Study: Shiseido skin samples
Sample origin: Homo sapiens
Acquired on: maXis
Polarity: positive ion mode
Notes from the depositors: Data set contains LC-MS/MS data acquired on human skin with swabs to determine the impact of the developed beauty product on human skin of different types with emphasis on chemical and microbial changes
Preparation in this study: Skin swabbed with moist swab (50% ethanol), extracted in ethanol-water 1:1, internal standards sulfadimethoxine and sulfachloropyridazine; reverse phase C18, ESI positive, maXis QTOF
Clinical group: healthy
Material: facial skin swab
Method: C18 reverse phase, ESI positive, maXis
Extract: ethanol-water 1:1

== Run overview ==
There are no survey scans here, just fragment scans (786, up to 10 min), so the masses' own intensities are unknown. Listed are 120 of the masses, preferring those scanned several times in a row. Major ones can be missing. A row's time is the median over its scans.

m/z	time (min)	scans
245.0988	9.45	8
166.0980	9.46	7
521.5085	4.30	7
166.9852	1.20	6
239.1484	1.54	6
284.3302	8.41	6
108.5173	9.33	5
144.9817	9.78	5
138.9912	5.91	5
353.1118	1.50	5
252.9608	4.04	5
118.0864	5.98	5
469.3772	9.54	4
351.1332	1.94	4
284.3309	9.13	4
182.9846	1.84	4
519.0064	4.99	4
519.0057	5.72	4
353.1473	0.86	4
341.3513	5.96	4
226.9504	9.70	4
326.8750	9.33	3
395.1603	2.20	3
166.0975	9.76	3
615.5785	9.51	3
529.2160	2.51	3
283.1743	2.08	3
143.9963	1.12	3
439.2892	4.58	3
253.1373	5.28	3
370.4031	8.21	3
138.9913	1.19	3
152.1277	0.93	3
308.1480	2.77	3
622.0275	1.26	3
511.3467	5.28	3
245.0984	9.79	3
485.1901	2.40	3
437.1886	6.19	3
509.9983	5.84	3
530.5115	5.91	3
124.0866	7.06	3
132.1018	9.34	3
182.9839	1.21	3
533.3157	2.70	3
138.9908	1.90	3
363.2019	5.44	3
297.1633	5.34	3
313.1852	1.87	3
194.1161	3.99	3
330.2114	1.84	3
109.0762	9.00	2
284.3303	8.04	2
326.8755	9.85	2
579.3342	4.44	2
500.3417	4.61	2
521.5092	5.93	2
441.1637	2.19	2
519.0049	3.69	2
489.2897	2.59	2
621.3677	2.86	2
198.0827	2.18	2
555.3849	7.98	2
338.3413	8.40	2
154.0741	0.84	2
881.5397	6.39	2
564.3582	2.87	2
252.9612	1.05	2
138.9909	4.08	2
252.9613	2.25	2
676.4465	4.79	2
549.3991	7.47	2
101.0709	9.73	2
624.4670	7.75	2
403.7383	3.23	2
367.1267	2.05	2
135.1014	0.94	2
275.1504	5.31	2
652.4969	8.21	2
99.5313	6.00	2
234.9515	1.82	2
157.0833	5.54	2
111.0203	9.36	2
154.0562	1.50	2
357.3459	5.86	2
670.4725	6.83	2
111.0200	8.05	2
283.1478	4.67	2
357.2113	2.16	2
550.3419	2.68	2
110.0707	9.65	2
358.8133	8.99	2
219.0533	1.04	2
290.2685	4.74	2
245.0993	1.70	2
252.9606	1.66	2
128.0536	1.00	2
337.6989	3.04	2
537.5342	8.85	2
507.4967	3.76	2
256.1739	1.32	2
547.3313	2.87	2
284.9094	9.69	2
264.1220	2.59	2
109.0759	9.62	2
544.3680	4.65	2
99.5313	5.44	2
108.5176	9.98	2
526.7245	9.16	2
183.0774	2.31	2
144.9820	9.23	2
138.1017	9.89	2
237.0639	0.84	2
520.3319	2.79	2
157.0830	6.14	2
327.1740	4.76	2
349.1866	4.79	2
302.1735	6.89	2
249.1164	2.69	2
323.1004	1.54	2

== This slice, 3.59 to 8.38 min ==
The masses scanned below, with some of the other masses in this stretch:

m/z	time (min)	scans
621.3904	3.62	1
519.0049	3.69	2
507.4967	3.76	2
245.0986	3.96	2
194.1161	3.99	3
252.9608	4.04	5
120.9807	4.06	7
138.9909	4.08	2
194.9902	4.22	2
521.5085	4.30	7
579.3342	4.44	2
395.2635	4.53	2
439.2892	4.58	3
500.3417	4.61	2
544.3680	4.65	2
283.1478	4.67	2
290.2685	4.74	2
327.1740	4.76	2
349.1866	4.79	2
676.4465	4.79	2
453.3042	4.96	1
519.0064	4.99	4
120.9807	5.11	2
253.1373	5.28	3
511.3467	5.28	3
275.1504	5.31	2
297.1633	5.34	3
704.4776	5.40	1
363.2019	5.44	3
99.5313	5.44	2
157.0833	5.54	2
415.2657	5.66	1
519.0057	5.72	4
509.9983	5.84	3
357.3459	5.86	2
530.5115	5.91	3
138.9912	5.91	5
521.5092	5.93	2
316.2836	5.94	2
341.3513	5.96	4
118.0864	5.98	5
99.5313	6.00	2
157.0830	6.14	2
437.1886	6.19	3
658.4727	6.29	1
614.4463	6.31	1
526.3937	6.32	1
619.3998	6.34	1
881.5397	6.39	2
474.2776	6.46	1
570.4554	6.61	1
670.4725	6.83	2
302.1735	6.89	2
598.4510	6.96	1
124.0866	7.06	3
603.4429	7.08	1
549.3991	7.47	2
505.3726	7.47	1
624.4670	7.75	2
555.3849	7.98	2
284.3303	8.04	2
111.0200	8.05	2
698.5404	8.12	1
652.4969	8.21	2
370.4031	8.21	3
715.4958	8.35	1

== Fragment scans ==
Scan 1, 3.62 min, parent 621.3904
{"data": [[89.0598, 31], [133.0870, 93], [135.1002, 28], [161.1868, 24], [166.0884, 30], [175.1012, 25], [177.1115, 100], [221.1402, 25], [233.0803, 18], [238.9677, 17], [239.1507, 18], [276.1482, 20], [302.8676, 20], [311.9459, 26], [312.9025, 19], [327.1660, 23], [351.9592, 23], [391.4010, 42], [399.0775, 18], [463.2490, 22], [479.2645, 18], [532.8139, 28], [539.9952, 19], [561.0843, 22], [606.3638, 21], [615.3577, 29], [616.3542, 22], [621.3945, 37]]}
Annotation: Ion formula probably C30H62KO10+. This scan alone may not settle the call.

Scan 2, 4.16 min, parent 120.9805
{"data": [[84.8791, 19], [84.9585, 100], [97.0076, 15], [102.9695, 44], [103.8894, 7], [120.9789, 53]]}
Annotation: Probably not a sample metabolite as such: calcium adduct ion, CaCH5O4+. This scan alone may not settle the call.

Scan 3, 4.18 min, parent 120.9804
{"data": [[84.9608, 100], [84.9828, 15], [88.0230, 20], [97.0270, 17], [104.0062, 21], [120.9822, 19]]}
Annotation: Probably not a sample metabolite as such: calcium adduct ion, CaCH5O4+.

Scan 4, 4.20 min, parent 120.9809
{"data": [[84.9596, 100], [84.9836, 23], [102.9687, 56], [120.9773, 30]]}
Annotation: Probably not a sample metabolite as such: calcium adduct ion, CaCH5O4+. This scan alone may not settle the call.

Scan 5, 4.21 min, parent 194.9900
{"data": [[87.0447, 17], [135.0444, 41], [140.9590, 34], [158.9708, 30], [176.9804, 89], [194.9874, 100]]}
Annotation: Losses from the precursor: H2O to 176.9804, 3 H2O to 140.9590. No confident formula. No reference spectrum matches.

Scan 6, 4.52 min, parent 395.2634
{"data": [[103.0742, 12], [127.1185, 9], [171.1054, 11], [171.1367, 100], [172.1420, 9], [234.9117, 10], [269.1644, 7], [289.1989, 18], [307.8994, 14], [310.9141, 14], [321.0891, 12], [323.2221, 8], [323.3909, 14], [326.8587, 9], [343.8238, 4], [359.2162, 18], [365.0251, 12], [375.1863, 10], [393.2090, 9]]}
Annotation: Ion C20H35N4O4+, likely [M+H]+ of C20H34N4O4; structure open. This scan alone may not settle the call.
Assigned peaks: 269.1644 = C17H21N2O+
Possible structures for C20H34N4O4 [M+H]+ (probability): CCCCCCCCCCCC(=O)NCC(=O)NC(Cc1cnc[nH]1)C(=O)O 27% | CCCCCCCC(=O)NC(C(=O)NC(Cc1cnc[nH]1)C(=O)O)C(C)CC (in silico) 4% | none of these 69%

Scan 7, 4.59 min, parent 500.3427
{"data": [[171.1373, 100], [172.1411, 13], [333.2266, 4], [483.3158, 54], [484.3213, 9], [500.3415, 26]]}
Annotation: Ion formula probably C23H50NO10+.
Assigned peaks: 171.1373 = C10H19O2+ | 483.3158 = C23H47O10+ (NH3 lost) | 500.3415 = precursor

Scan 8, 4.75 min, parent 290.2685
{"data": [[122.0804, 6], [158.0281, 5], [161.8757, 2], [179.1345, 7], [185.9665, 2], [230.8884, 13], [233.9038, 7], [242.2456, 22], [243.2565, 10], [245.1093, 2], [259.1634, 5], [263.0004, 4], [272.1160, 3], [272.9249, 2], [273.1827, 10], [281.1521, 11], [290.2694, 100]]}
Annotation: Composition C16H36NO3+; not identified further. This scan alone may not settle the call.

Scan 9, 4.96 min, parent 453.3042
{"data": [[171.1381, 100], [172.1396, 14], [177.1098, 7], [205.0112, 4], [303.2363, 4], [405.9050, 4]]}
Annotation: Ion formula probably C22H45O9+. This ion alone may not settle the call.
Assigned peaks: 171.1381 = C10H19O2+

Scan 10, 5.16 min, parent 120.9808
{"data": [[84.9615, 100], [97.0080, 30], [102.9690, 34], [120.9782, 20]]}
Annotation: Likely inorganic or metal-containing ion.

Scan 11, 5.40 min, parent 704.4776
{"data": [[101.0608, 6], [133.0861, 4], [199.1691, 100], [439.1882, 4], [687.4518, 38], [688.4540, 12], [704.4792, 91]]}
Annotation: Losses from the precursor: NH3 to 687.4518. Candidate ion formulas, none certain: C40H66NO9+, score 0.40. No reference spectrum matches.

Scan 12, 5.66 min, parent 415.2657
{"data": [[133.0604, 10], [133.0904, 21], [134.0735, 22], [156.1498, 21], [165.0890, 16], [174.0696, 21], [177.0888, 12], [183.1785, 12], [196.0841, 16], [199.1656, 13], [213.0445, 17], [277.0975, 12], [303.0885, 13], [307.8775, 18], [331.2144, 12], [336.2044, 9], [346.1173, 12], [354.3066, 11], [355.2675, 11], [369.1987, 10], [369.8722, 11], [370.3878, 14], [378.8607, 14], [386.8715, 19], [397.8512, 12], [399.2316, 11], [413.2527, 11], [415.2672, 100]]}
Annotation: Composition C20H40NaO7+; not identified further. This ion alone may not settle the call.

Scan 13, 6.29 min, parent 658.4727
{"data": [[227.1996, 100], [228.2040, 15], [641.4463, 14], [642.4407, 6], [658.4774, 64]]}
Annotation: [M+NH4]+ of C32H64O12; probably CCCCCCCCCCCC(=O)OCCOCCOCCOCCOCCOCCOCCOCCOCCOCCO or a near isomer.
Assigned peaks: 227.1996 = C14H27O2+ | 641.4463 = C32H65O12+ (NH3 lost) | 642.4407 = C31H64NO12+ (CH4 lost) | 658.4774 = precursor

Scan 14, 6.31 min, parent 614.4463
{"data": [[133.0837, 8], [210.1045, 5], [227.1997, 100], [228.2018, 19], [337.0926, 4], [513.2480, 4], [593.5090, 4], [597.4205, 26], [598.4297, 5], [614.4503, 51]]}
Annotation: [M+NH4]+ of C30H60O11; a weak lead is CCCCCCCCCCCC(=O)OCCOCCOCCOCCOCCOCCOCCOCCOCCO or something close to it.
Assigned peaks: 227.1997 = C14H27O2+ | 597.4205 = C30H61O11+ (NH3 lost) | 614.4503 = precursor

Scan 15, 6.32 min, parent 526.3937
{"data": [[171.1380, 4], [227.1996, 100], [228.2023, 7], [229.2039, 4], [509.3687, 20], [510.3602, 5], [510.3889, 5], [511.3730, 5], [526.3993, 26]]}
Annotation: Ion formula probably C26H56NO9+. This ion alone may not settle the call.
Assigned peaks: 171.1380 = C10H19O2+ | 227.1996 = C14H27O2+ | 509.3687 = C26H53O9+ (NH3 lost) | 510.3602 = C25H52NO9+ (CH4 lost) | 526.3993 = precursor

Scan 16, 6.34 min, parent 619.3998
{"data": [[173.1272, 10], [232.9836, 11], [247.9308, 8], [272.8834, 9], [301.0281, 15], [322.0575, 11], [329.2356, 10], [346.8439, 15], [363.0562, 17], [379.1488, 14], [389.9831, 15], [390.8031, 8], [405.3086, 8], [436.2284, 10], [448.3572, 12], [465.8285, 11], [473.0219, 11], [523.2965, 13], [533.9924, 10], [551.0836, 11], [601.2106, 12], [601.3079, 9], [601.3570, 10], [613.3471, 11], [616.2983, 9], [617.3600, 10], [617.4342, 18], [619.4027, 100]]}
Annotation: Appears at about the same time as scan 14, and together they fit one molecule, C30H60O11, as [M+NH4]+ there and [M+Na]+ here. The ion is then C30H60NaO11+.

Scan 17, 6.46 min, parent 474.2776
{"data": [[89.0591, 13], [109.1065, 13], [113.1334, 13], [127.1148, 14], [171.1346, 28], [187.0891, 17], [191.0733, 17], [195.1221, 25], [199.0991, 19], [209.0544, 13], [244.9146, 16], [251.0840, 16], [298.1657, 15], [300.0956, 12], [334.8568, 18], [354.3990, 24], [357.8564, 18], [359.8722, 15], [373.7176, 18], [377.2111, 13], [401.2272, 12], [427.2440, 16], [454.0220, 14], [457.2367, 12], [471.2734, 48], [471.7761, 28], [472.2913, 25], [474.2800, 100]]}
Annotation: Low-mass fragments fit 113.1334 C8H17+, 89.0591 C4H9O2+. No confident formula. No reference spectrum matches.

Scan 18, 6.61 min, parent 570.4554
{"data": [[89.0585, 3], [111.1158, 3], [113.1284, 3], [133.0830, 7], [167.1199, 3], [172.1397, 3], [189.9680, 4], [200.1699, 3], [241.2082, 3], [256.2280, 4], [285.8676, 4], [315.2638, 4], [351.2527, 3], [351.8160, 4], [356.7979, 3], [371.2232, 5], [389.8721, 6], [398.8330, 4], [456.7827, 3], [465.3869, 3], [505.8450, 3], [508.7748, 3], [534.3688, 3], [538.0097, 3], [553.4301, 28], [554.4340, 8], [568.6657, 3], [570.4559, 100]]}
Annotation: Losses from the precursor: NH3 to 553.4301. Low-mass fragments fit 167.1199 C9H15N2O+, 111.1158 C8H15+, 89.0585 C4H9O2+. No confident formula. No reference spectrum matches.

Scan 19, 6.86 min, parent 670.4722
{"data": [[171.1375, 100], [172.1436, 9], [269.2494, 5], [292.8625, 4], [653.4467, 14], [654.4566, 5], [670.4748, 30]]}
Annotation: Losses from the precursor: NH3 to 653.4467. Candidate ion formulas, none certain: C40H64NO7+, score 0.16. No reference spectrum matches.

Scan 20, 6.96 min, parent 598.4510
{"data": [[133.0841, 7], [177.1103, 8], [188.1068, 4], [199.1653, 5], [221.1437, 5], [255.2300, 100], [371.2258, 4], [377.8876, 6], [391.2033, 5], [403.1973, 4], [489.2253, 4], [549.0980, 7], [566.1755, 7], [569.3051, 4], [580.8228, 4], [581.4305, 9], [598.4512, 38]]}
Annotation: Candidate ion formulas, none certain: C30H64NO10+, score 0.14. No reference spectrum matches.

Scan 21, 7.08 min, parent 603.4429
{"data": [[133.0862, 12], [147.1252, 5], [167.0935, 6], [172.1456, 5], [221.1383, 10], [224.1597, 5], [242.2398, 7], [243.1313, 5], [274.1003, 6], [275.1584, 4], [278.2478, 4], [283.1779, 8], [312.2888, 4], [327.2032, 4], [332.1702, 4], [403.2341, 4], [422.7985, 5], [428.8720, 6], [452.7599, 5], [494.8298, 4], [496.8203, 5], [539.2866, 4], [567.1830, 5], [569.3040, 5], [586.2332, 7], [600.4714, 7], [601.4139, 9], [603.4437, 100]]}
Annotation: Ion formula probably C31H64NaO9+. This ion alone may not settle the call.

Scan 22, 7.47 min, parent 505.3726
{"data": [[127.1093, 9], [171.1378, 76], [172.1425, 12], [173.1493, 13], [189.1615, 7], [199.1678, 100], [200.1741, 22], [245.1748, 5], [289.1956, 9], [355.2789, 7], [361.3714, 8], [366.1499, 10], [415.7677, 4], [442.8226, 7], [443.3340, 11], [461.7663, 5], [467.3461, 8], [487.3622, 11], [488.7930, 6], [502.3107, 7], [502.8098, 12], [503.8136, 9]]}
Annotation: Ion formula probably C27H53O8+.
Assigned peaks: 171.1378 = C10H19O2+ | 199.1678 = C12H23O2+ | 245.1748 = C13H25O4+ | 443.3340 = C25H47O6+ (C2H6O2 lost) | 487.3622 = C27H51O7+ (H2O lost)

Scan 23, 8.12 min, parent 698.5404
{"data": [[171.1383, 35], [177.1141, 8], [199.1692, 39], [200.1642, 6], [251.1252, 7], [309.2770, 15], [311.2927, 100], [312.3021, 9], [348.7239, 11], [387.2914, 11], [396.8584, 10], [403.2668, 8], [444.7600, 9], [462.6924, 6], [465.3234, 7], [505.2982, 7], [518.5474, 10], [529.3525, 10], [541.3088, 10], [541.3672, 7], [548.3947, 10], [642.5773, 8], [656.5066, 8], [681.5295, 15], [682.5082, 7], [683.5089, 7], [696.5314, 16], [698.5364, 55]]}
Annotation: Ion formula probably C36H76NO11+.
Assigned peaks: 171.1383 = C10H19O2+ | 177.1141 = C8H17O4+ | 199.1692 = C12H23O2+ | 200.1642 = C11H22NO2+ | 251.1252 = C14H19O4+ | 309.2770 = C20H37O2+ | 311.2927 = C20H39O2+ | 529.3525 = C25H53O11+ | 682.5082 = C35H72NO11+ (CH4 lost) | 698.5364 = precursor
Possible structures for C36H72O11 [M+NH4]+ (probability): CCCCCCCCCCCCCCCCCC(=O)OCCOCCOCCOCCOCCOCCOCCOCCOCCO 44% | none of these 56%

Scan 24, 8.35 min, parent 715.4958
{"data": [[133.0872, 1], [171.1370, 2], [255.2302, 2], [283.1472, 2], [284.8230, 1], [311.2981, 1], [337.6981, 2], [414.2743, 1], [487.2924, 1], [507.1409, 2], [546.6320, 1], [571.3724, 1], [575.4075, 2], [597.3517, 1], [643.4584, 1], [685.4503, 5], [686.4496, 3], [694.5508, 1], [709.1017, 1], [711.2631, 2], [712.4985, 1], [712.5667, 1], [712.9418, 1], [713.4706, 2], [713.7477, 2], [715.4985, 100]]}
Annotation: Candidate ion formulas, none certain: C46H67O6+, score 0.08. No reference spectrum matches.

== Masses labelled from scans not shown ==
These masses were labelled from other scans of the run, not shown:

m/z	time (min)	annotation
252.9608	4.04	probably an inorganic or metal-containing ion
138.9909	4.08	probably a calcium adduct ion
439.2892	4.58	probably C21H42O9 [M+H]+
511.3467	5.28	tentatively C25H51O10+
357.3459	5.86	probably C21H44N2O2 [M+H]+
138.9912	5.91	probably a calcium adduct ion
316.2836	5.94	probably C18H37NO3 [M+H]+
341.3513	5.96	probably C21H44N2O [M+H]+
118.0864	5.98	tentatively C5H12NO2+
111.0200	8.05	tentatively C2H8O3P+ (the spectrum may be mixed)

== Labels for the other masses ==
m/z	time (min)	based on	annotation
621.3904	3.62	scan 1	tentatively C30H62KO10+
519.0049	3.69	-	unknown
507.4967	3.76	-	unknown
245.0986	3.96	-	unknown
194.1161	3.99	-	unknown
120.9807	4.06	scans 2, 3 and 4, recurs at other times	probably a calcium adduct ion (perhaps background, or a peak's tail)
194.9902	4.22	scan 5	unknown
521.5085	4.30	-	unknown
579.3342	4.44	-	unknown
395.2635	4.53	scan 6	probably C20H34N4O4 [M+H]+
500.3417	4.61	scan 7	tentatively C23H50NO10+, in a PEG-type series, so probably a contaminant
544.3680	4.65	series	likely an ethoxylated polymer, in a series with steps of C2H4O
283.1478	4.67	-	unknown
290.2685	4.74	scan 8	probably C16H36NO3+
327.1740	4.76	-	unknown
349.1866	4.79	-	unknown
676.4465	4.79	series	likely an ethoxylated polymer, in a series with steps of C2H4O
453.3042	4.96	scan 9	tentatively C22H45O9+
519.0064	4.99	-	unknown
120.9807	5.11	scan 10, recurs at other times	probably an inorganic or metal-containing ion (perhaps background, or a peak's tail)
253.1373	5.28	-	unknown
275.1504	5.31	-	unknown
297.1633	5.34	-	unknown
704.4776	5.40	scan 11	unknown
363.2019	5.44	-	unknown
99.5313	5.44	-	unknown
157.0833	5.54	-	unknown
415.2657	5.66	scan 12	probably C20H40NaO7+
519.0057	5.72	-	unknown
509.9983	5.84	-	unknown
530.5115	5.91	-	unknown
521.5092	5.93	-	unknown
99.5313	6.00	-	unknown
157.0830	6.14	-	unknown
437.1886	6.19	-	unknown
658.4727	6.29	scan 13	likely CCCCCCCCCCCC(=O)OCCOCCOCCOCCOCCOCCOCCOCCOCCOCCO or an isomer, C32H64O12 [M+NH4]+, usually a lab contaminant
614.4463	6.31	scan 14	tentatively CCCCCCCCCCCC(=O)OCCOCCOCCOCCOCCOCCOCCOCCOCCO or an isomer, C30H60O11 [M+NH4]+, usually a lab contaminant
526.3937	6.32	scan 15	tentatively C26H56NO9+
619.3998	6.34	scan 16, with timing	probably [M+Na]+ of the molecule that gives 614.4463 (tentatively CCCCCCCCCCCC(=O)OCCOCCOCCOCCOCCOCCOCCOCCOCCO or an isomer), usually a lab contaminant
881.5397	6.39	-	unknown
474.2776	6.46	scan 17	unknown
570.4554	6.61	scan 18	unknown
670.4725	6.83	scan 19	unknown
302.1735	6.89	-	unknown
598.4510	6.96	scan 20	unknown
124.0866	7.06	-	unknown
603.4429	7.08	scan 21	tentatively C31H64NaO9+
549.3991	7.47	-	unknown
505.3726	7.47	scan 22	tentatively C27H53O8+
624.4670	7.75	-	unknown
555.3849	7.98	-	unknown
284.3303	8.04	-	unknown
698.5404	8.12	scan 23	tentatively C36H76NO11+
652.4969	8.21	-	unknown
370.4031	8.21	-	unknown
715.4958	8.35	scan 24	unknown

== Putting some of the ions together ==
- At 6.31 min, 2 masses probably come from one molecule, tentatively CCCCCCCCCCCC(=O)OCCOCCOCCOCCOCCOCCOCCOCCOCCO or an isomer (C30H60O11), usually a lab contaminant: 614.4463 [M+NH4]+ and 619.3998 [M+Na]+.